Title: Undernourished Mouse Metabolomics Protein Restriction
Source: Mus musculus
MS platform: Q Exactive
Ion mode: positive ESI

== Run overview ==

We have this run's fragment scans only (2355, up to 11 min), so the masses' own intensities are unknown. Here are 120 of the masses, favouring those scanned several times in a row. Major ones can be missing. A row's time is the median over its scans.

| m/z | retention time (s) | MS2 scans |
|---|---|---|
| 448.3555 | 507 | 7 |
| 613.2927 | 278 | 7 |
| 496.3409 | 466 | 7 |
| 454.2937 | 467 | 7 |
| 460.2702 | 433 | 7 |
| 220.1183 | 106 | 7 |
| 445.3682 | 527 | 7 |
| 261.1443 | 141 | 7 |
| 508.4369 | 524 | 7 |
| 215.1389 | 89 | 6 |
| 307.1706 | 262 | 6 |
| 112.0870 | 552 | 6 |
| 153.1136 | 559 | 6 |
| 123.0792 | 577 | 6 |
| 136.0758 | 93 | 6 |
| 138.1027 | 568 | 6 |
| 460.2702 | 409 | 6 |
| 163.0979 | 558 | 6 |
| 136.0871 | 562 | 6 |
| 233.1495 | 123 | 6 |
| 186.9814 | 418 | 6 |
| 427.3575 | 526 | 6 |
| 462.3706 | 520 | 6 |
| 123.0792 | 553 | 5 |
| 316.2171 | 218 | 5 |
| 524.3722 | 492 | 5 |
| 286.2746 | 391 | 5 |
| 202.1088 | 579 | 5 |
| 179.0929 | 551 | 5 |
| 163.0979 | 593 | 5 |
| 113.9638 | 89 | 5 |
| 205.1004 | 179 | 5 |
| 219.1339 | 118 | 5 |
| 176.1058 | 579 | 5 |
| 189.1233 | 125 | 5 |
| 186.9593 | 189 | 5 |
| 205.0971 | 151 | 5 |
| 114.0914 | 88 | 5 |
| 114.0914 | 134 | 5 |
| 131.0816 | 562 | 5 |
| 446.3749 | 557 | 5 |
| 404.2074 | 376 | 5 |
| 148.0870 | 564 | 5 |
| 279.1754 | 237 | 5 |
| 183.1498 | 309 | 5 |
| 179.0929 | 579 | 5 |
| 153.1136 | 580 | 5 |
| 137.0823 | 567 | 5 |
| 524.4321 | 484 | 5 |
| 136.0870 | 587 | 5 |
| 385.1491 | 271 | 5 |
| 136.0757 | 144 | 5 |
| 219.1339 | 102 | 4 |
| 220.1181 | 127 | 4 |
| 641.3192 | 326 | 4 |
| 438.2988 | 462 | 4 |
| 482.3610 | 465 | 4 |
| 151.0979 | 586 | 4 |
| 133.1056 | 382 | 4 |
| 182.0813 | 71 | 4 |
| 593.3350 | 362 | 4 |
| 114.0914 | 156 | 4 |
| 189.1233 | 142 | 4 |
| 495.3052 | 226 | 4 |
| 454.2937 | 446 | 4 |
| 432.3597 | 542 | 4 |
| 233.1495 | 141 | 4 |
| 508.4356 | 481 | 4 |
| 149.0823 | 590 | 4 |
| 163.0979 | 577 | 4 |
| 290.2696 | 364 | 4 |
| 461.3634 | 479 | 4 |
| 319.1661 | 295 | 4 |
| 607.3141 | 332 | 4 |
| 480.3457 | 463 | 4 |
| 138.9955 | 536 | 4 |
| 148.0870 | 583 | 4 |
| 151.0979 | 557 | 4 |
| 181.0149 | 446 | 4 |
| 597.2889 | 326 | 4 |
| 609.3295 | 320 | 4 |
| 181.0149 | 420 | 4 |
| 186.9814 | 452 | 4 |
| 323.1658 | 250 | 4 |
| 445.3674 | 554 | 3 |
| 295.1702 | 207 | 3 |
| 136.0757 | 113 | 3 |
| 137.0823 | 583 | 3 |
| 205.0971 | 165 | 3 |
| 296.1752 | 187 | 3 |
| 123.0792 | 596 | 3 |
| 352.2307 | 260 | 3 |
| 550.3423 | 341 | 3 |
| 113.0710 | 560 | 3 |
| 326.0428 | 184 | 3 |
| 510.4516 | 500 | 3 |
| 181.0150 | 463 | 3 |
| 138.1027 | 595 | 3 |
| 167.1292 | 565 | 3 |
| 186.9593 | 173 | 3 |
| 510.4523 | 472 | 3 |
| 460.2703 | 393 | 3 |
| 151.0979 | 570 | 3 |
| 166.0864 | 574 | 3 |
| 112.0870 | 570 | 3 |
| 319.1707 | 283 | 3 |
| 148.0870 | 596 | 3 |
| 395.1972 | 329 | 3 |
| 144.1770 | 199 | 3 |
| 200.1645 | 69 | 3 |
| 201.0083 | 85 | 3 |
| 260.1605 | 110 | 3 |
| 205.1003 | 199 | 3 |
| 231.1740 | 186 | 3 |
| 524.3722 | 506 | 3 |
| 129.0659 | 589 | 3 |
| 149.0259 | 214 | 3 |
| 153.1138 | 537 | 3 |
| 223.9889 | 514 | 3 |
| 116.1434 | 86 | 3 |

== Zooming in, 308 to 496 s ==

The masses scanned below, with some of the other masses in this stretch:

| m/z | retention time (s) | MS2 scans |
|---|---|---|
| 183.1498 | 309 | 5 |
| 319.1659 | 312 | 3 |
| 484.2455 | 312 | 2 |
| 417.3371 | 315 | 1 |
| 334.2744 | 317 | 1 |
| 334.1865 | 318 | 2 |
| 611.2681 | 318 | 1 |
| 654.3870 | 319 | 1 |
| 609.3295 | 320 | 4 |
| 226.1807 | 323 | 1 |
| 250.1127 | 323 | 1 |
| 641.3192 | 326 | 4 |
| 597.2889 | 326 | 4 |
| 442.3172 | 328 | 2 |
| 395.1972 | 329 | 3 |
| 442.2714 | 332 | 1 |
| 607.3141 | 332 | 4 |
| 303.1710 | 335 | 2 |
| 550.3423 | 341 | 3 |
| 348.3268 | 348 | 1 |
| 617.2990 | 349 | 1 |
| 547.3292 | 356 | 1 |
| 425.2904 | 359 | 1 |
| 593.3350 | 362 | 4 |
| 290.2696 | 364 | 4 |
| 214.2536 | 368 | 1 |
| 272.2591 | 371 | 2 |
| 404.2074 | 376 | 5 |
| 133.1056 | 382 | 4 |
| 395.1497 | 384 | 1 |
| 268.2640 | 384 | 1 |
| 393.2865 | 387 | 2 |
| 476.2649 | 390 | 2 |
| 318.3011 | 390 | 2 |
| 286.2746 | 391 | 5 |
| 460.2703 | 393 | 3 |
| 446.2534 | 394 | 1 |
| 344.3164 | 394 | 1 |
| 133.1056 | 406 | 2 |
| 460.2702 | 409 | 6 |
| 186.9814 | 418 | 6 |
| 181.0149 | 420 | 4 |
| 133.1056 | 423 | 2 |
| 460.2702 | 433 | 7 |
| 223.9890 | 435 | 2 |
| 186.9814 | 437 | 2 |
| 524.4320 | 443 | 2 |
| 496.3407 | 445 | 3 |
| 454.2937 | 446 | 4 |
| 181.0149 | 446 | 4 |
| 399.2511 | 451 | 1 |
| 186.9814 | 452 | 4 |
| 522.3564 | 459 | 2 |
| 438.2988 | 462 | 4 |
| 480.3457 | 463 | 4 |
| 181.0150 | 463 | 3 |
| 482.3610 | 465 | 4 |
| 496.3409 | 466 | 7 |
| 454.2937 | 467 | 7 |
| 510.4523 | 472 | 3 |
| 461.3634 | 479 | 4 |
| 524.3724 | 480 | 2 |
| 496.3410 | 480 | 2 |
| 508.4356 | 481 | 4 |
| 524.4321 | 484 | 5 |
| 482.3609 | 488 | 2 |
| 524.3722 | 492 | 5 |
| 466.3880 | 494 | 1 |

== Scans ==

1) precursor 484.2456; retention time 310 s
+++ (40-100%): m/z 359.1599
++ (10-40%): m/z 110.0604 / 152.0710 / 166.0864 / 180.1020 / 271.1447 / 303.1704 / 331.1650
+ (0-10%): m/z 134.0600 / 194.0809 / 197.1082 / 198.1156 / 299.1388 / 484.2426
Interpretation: Likely formula C26H33N3O6 ([M+H]+, ion C26H34N3O6+). Confidence 0.88.
Annotated peaks:
- m/z 110.0604 C6H8NO+
- m/z 134.0600 C8H8NO+
- m/z 152.0710 C8H10NO2+
- m/z 166.0864 C9H12NO2+
- m/z 180.1020 C10H14NO2+
- m/z 194.0809 C10H12NO3+
- m/z 197.1082 C13H13N2+
- m/z 271.1447 C16H19N2O2+
- m/z 299.1388 C17H19N2O3+
- m/z 303.1704 C17H23N2O3+
- m/z 331.1650 C18H23N2O4+
- m/z 359.1599 C19H23N2O5+
- m/z 484.2426 C26H34N3O6+ precursor

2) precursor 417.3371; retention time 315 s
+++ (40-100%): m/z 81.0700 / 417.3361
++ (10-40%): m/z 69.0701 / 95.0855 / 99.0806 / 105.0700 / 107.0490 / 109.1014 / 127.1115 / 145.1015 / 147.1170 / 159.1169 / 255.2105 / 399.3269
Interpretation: The ion is C27H45O3+. Confidence 1.00.
Annotated peaks:
- m/z 69.0701 C5H9+
- m/z 81.0700 C6H9+
- m/z 95.0855 C7H11+
- m/z 99.0806 C6H11O+
- m/z 105.0700 C8H9+
- m/z 107.0490 C7H7O+
- m/z 109.1014 C8H13+
- m/z 127.1115 C8H15O+
- m/z 145.1015 C11H13+
- m/z 147.1170 C11H15+
- m/z 159.1169 C12H15+
- m/z 255.2105 C19H27+
- m/z 399.3269 C27H43O2+
- m/z 417.3361 C27H45O3+ precursor

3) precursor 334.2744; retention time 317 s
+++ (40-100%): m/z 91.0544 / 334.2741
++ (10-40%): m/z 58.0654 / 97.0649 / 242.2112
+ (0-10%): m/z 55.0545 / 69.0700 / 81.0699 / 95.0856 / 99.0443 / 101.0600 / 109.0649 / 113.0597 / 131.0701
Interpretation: Likely formula C21H36NO2 ([M]+, ion C21H36NO2+). This scan alone may not settle the call. Confidence 0.74.
Chance of each structure for C21H36NO2 [M]+:
- C[N+](C)(CCCCCCCCCCCC(=O)O)Cc1ccccc1 (in silico): 14%
- something else: 86%
Annotated peaks:
- m/z 55.0545 C4H7+
- m/z 58.0654 C3H8N+
- m/z 69.0700 C5H9+
- m/z 81.0699 C6H9+
- m/z 91.0544 C7H7+
- m/z 95.0856 C7H11+
- m/z 97.0649 C6H9O+
- m/z 99.0443 C5H7O2+
- m/z 101.0600 C5H9O2+
- m/z 109.0649 C7H9O+
- m/z 113.0597 C6H9O2+
- m/z 242.2112 C14H28NO2+
- m/z 334.2741 C21H36NO2+ precursor

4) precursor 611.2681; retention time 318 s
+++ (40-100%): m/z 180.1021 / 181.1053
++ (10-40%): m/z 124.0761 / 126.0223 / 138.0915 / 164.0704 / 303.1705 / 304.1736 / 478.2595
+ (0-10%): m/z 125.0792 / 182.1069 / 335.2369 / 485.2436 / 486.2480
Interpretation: Likely formula C26H43NO10S2 ([M+NH4]+, ion C26H47N2O10S2+). This scan alone may not settle the call. Confidence 0.76.
Annotated peaks:
- m/z 124.0761 C7H10NO+
- m/z 126.0223 C2H8NO3S+
- m/z 138.0915 C8H12NO+
- m/z 164.0704 C9H10NO2+
- m/z 180.1021 C10H14NO2+
- m/z 181.1053 C11H17S+
- m/z 303.1705 C17H23N2O3+
- m/z 304.1736 C18H26NOS+
- m/z 485.2436 C21H41O10S+

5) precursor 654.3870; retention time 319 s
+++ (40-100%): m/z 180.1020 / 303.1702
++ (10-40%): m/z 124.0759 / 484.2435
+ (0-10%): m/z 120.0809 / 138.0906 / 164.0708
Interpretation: By mass alone: 124.0759 C7H10NO+, 120.0809 C8H10N+.

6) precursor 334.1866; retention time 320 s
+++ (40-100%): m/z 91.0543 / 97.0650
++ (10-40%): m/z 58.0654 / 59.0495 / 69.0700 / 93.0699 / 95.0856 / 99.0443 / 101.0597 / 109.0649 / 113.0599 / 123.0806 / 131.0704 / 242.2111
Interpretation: Tentative composition C15H28NO7+. The call may need more than this one scan. Confidence 0.81.
Annotated peaks:
- m/z 59.0495 C3H7O+
- m/z 69.0700 C5H9+
- m/z 91.0543 C7H7+
- m/z 93.0699 C7H9+
- m/z 95.0856 C7H11+
- m/z 97.0650 C6H9O+
- m/z 99.0443 C5H7O2+
- m/z 101.0597 C5H9O2+
- m/z 109.0649 C7H9O+
- m/z 113.0599 C6H9O2+
- m/z 123.0806 C8H11O+
- m/z 131.0704 C6H11O3+

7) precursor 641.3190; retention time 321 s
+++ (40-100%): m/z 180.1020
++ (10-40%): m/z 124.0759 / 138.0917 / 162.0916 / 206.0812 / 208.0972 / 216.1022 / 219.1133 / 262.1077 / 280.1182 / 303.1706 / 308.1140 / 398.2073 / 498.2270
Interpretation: By mass alone: 138.0917 C8H12NO+, 124.0759 C7H10NO+.

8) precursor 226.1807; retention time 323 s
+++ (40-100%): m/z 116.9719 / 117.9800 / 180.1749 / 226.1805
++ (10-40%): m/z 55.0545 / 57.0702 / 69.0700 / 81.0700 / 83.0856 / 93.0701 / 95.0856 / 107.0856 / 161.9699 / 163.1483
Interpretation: Tentative composition C13H24NO2+. Confidence 0.81.
Chance of each structure for C13H25NO3 [M+H-H2O]+:
- 13-amino-13-oxotridecanoic acid, NC(=O)CCCCCCCCCCCC(=O)O (in silico): 11%
- something else: 89%
Annotated peaks:
- m/z 55.0545 C4H7+
- m/z 57.0702 C4H9+
- m/z 69.0700 C5H9+
- m/z 81.0700 C6H9+
- m/z 83.0856 C6H11+
- m/z 93.0701 C7H9+
- m/z 95.0856 C7H11+
- m/z 107.0856 C8H11+
- m/z 163.1483 C12H19+
- m/z 180.1749 C12H22N+
- m/z 226.1805 C13H24NO2+ precursor

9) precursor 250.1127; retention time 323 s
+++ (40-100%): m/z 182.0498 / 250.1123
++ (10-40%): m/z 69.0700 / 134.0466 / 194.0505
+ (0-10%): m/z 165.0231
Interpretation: [M+H]+ of C11H15N5S; best candidate, uncertain: N-(3-methylbut-2-enyl)-2-methylsulfanyl-7H-purin-6-amine, CSc1nc(NCC=C(C)C)c2[nH]cnc2n1. Confidence 0.62.
Chance of each structure for C11H15N5S [M+H]+:
- N-(3-methylbut-2-enyl)-2-methylsulfanyl-7H-purin-6-amine, CSc1nc(NCC=C(C)C)c2[nH]cnc2n1: 62%
- something else: 38%
Annotated peaks:
- m/z 69.0700 C5H9+
- m/z 134.0466 C5H4N5+
- m/z 165.0231 C6H5N4S+
- m/z 182.0498 C6H8N5S+
- m/z 194.0505 C7H8N5S+
- m/z 250.1123 C11H16N5S+ precursor

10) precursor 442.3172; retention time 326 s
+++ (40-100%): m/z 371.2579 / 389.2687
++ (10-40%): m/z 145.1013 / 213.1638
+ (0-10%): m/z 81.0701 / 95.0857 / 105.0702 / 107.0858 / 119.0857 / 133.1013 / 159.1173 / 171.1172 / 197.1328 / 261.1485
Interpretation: [M+NH4]+ of C24H40O6; a weak lead is alpha-Phocaecholic acid, CC(CC(O)C(=O)O)C1CCC2C3C(O)CC4CC(O)CCC4(C)C3CC(O)C12C or something close to it. Confidence 0.52.
Chance of each structure for C24H40O6 [M+NH4]+:
- alpha-Phocaecholic acid, CC(CC(O)C(=O)O)C1CCC2C3C(O)CC4CC(O)CCC4(C)C3CC(O)C12C: 30%
- CC(CC(O)C(=O)O)C1CC(O)C2C3C(O)CC4CC(O)CCC4(C)C3CCC12C: 11%
- 1b,3a,7b-Trihydroxy-5b-cholanoic acid, CC12CCC3C(C(O)CC4CC(O)CC(O)C43C)C1CCC2C(O)CCCC(=O)O: 8%
- CC(CCC(=O)O)C1CCC2C3C(O)CC4CC(O)CCC4(CO)C3CC(O)C12C: 4%
- CC(CCC(=O)O)C1(O)CCC2C3C(O)CC4CC(O)CCC4(C)C3CC(O)C21C: 3%
- something else: 44%
Annotated peaks:
- m/z 81.0701 C6H9+
- m/z 95.0857 C7H11+
- m/z 105.0702 C8H9+
- m/z 107.0858 C8H11+
- m/z 119.0857 C9H11+
- m/z 133.1013 C10H13+
- m/z 145.1013 C11H13+
- m/z 159.1173 C12H15+
- m/z 171.1172 C13H15+
- m/z 197.1328 C15H17+
- m/z 213.1638 C16H21+
- m/z 371.2579 C24H35O3+
- m/z 389.2687 C24H37O4+

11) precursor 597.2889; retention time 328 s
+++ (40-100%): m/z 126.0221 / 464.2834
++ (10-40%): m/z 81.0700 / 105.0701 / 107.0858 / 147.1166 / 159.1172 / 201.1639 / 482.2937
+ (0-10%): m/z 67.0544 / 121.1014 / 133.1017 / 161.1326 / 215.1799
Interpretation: [M+NH4]+ of C26H45NO9S2; probably Taurochenodeoxycholic acid 3-sulfate, CC(CCC(=O)NCCS(=O)(=O)O)C1CCC2C3C(O)CC4CC(OS(=O)(=O)O)CCC4(C)C3CCC12C or a near isomer. Confidence 0.87.
Chance of each structure for C26H45NO9S2 [M+NH4]+:
- Taurochenodeoxycholic acid 3-sulfate, CC(CCC(=O)NCCS(=O)(=O)O)C1CCC2C3C(O)CC4CC(OS(=O)(=O)O)CCC4(C)C3CCC12C: 25%
- Taurochenodeoxycholic acid 7-sulfate, CC(CCC(=O)NCCS(=O)(=O)O)C1CCC2C3C(OS(=O)(=O)O)CC4CC(O)CCC4(C)C3CCC12C: 12%
- taurodeoxycholic acid 3-sulfate, CC(CCC(=O)NCCS(=O)(=O)O)C1CCC2C3CCC4CC(OS(=O)(=O)O)CCC4(C)C3CC(O)C12C: 9%
- something else: 54%
Annotated peaks:
- m/z 67.0544 C5H7+
- m/z 81.0700 C6H9+
- m/z 105.0701 C8H9+
- m/z 107.0858 C8H11+
- m/z 121.1014 C9H13+
- m/z 126.0221 C2H8NO3S+
- m/z 133.1017 C10H13+
- m/z 147.1166 C11H15+
- m/z 159.1172 C12H15+
- m/z 161.1326 C12H17+
- m/z 201.1639 C15H21+
- m/z 215.1799 C16H23+
- m/z 464.2834 C22H42NO9+

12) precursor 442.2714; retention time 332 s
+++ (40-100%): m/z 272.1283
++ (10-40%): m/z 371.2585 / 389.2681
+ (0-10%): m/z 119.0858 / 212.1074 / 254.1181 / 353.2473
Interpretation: Candidate ion formulas, none certain: C25H36N3O4+, score 0.29.

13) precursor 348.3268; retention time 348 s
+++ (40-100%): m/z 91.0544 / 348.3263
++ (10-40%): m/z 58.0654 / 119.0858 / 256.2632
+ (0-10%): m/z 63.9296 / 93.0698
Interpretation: The ion is C23H42NO+. Confidence 1.00.
Annotated peaks:
- m/z 58.0654 C3H8N+
- m/z 91.0544 C7H7+
- m/z 93.0698 C7H9+
- m/z 119.0858 C9H11+
- m/z 256.2632 C16H34NO+
- m/z 348.3263 C23H42NO+ precursor

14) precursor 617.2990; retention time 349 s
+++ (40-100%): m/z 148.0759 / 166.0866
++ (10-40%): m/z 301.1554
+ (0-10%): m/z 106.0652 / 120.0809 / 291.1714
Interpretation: Tentative composition C34H41N4O7+. This scan alone may not settle the call. Confidence 0.85.
Annotated peaks:
- m/z 106.0652 C7H8N+
- m/z 120.0809 C8H10N+
- m/z 148.0759 C9H10NO+
- m/z 166.0866 C9H12NO2+
- m/z 291.1714 C16H23N2O3+
- m/z 301.1554 C17H21N2O3+

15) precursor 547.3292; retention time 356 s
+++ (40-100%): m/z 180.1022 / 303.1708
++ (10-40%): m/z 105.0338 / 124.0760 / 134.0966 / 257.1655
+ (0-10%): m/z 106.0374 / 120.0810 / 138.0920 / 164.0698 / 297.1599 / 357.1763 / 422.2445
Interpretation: Tentative composition C32H43N4O4+. Confidence 0.58.
Annotated peaks:
- m/z 105.0338 C7H5O+
- m/z 120.0810 C8H10N+
- m/z 124.0760 C7H10NO+
- m/z 134.0966 C9H12N+
- m/z 138.0920 C8H12NO+
- m/z 164.0698 C9H10NO2+
- m/z 180.1022 C10H14NO2+
- m/z 257.1655 C16H21N2O+
- m/z 297.1599 C18H21N2O2+
- m/z 303.1708 C17H23N2O3+
- m/z 422.2445 C25H32N3O3+

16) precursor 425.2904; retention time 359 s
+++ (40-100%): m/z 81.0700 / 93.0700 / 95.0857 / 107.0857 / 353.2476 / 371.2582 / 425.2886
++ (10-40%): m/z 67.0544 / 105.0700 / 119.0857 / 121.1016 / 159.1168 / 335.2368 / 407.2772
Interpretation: Likely formula C24H40O6 ([M+H]+, ion C24H41O6+). Confidence 0.96.
Chance of each structure for C24H40O6 [M+H]+:
- CC(CCC(=O)O)C1CCC2C3C(O)C(O)C4CC(O)CCC4(C)C3CC(O)C12C: 25%
- CC(CCC(=O)O)C1CCC2C3C(O)C(O)C4CC(O)C(O)CC4(C)C3CCC12C: 7%
- CC(CCC(=O)O)C1(O)CCC2C3C(O)CC4(O)CC(O)CCC4(C)C3CCC21C: 5%
- CC(CC(O)C(=O)O)C1CCC2C3C(O)C(O)C4CC(O)CCC4(C)C3CCC12C (in silico): 4%
- something else: 59%
Annotated peaks:
- m/z 67.0544 C5H7+
- m/z 81.0700 C6H9+
- m/z 93.0700 C7H9+
- m/z 95.0857 C7H11+
- m/z 105.0700 C8H9+
- m/z 107.0857 C8H11+
- m/z 119.0857 C9H11+
- m/z 121.1016 C9H13+
- m/z 159.1168 C12H15+
- m/z 335.2368 C24H31O+
- m/z 353.2476 C24H33O2+
- m/z 371.2582 C24H35O3+
- m/z 425.2886 C24H41O6+ precursor

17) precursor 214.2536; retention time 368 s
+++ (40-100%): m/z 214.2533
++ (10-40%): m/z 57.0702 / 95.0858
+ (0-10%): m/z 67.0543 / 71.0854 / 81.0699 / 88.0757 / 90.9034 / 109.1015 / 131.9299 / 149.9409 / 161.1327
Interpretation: The ion is C14H32N+.

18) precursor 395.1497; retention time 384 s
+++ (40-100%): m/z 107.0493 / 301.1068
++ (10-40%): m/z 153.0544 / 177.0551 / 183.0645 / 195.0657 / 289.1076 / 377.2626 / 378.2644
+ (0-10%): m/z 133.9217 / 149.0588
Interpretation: The ion is C23H23O6+. Confidence 1.00. Class: Diarylheptanoids.
Annotated peaks:
- m/z 107.0493 C7H7O+
- m/z 153.0544 C8H9O3+
- m/z 177.0551 C10H9O3+
- m/z 183.0645 C9H11O4+
- m/z 195.0657 C10H11O4+
- m/z 289.1076 C16H17O5+
- m/z 301.1068 C17H17O5+

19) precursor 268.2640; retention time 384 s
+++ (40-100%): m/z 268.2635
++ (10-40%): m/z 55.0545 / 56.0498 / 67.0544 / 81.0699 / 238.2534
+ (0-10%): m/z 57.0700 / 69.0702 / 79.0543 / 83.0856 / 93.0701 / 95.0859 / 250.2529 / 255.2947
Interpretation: The ion is C17H34NO+. Confidence 0.99.
Annotated peaks:
- m/z 55.0545 C4H7+
- m/z 56.0498 C3H6N+
- m/z 57.0700 C4H9+
- m/z 67.0544 C5H7+
- m/z 69.0702 C5H9+
- m/z 79.0543 C6H7+
- m/z 81.0699 C6H9+
- m/z 83.0856 C6H11+
- m/z 93.0701 C7H9+
- m/z 95.0859 C7H11+
- m/z 238.2534 C16H32N+
- m/z 250.2529 C17H32N+
- m/z 268.2635 C17H34NO+ precursor

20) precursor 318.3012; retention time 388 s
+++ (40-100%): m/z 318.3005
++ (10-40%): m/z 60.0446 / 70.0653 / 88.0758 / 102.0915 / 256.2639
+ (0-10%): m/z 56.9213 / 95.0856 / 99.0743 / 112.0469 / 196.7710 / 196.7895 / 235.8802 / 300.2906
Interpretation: The ion is C18H40NO3+. Confidence 0.98.
Annotated peaks:
- m/z 60.0446 C2H6NO+
- m/z 70.0653 C4H8N+
- m/z 88.0758 C4H10NO+
- m/z 95.0856 C7H11+
- m/z 102.0915 C5H12NO+
- m/z 256.2639 C16H34NO+
- m/z 300.2906 C18H38NO2+
- m/z 318.3005 C18H40NO3+ precursor

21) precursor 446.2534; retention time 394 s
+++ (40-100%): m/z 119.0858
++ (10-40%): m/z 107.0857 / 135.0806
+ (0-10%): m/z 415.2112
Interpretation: Likely formula C25H32O6 ([M+NH4]+, ion C25H36NO6+). Confidence 0.90.
Chance of each structure for C25H32O6 [M+NH4]+:
- Cc1ccc(C2OC(C(O)CO)C3OC(c4ccc(C)c(C)c4)OC(C)C3O2)cc1C: 13%
- Cc1ccc(C2OC3COC(c4ccc(C(C)C)cc4)OC3C(C(O)CO)O2)cc1C: 9%
- Cc1ccc(C2OCC3OC(c4ccc(C(C)C)cc4)OC(C(O)CO)C3O2)cc1C: 5%
- something else: 73%
Annotated peaks:
- m/z 107.0857 C8H11+
- m/z 119.0858 C9H11+
- m/z 135.0806 C9H11O+
- m/z 415.2112 C24H31O6+

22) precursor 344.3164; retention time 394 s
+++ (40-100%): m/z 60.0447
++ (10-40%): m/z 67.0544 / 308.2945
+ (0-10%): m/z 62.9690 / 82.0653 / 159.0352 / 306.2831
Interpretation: Likely formula C20H41NO3 ([M+H]+, ion C20H42NO3+). Confidence 0.94.
Annotated peaks:
- m/z 60.0447 C2H6NO+
- m/z 67.0544 C5H7+
- m/z 82.0653 C5H8N+
- m/z 308.2945 C20H38NO+

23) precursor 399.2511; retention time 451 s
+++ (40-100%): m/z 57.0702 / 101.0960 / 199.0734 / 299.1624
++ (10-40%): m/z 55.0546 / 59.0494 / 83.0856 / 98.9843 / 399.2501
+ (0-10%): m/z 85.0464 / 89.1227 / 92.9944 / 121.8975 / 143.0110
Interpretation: The ion is C18H40O7P+. Confidence 1.00. Class: Organic phosphoric acids and derivatives.
Annotated peaks:
- m/z 55.0546 C4H7+
- m/z 57.0702 C4H9+
- m/z 59.0494 C3H7O+
- m/z 83.0856 C6H11+
- m/z 98.9843 H4O4P+
- m/z 101.0960 C6H13O+
- m/z 143.0110 C2H8O5P+
- m/z 199.0734 C6H16O5P+
- m/z 299.1624 C12H28O6P+
- m/z 399.2501 C18H40O7P+ precursor

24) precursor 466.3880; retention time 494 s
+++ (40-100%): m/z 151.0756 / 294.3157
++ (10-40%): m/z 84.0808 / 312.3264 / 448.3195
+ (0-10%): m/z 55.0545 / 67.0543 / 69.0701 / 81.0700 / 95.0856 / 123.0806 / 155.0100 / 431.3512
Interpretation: Candidate ion formulas, none certain: C28H52NO4+, score 0.31. By mass alone: 123.0806 C8H11O+, 95.0856 C7H11+, 84.0808 C5H10N+, 69.0701 C5H9+, 67.0543 C5H7+, 55.0545 C4H7+.

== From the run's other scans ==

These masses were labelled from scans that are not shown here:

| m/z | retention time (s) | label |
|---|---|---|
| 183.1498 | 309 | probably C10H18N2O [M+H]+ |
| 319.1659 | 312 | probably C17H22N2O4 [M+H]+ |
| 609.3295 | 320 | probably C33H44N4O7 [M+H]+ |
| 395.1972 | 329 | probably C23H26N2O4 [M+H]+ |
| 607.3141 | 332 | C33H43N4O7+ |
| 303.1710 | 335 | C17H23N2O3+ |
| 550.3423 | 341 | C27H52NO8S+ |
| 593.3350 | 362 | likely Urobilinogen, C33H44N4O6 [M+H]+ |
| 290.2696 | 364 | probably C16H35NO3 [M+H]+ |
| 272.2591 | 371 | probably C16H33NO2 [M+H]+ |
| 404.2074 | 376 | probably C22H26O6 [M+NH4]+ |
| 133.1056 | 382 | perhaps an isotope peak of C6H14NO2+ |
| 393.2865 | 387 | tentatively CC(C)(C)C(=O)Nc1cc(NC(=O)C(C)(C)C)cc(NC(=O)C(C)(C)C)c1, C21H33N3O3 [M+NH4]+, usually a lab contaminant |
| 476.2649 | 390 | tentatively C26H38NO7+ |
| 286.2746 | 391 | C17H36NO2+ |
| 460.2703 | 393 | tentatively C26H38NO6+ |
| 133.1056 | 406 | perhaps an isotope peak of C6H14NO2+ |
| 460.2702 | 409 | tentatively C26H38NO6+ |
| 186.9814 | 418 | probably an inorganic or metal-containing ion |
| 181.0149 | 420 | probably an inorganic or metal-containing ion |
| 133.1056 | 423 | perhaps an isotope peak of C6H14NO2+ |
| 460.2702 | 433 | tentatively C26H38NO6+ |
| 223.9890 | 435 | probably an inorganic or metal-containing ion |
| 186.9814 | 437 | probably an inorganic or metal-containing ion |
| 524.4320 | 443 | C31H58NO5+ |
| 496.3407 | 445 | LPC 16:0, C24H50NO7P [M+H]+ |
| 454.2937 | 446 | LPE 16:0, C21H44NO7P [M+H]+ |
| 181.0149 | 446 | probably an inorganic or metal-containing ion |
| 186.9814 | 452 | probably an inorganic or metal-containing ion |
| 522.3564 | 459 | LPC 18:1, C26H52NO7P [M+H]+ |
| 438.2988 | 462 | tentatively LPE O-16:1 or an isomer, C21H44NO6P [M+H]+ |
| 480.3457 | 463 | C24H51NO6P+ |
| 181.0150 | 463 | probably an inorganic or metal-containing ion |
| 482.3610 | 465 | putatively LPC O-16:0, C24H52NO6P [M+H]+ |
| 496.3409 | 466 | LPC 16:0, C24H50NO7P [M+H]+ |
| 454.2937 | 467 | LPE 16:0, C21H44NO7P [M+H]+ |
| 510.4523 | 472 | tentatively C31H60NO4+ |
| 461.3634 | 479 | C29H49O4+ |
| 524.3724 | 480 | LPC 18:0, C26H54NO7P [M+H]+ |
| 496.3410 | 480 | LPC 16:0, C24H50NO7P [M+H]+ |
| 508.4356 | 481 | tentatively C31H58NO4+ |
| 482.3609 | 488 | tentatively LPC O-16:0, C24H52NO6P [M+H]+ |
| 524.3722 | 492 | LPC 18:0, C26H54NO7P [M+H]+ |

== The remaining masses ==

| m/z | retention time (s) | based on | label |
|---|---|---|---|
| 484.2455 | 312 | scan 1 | probably C26H33N3O6 [M+H]+ |
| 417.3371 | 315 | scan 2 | C27H45O3+ |
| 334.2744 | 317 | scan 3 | probably C21H36NO2 [M]+ |
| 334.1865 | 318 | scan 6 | tentatively C15H28NO7+ |
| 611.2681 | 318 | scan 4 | probably C26H43NO10S2 [M+NH4]+ |
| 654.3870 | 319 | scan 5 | unknown |
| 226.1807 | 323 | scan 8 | tentatively C13H24NO2+ |
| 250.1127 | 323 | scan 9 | tentatively N-(3-methylbut-2-enyl)-2-methylsulfanyl-7H-purin-6-amine, C11H15N5S [M+H]+ |
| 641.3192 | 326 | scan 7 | unknown |
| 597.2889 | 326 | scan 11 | likely Taurochenodeoxycholic acid 3-sulfate or an isomer, C26H45NO9S2 [M+NH4]+ |
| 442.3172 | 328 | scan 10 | tentatively alpha-Phocaecholic acid or an isomer, C24H40O6 [M+NH4]+ |
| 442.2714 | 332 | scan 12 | unknown |
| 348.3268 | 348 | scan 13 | C23H42NO+ |
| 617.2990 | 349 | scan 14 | tentatively C34H41N4O7+ |
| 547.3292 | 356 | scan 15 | tentatively C32H43N4O4+ |
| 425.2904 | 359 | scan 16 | probably C24H40O6 [M+H]+ |
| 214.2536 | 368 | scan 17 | probably C14H32N+ |
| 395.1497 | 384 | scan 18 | C23H23O6+ |
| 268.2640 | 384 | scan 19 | C17H34NO+ |
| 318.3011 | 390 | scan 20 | C18H40NO3+ |
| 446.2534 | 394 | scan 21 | probably C25H32O6 [M+NH4]+ |
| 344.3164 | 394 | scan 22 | probably C20H41NO3 [M+H]+ |
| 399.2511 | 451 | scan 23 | C18H40O7P+ |
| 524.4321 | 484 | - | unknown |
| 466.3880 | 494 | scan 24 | unknown |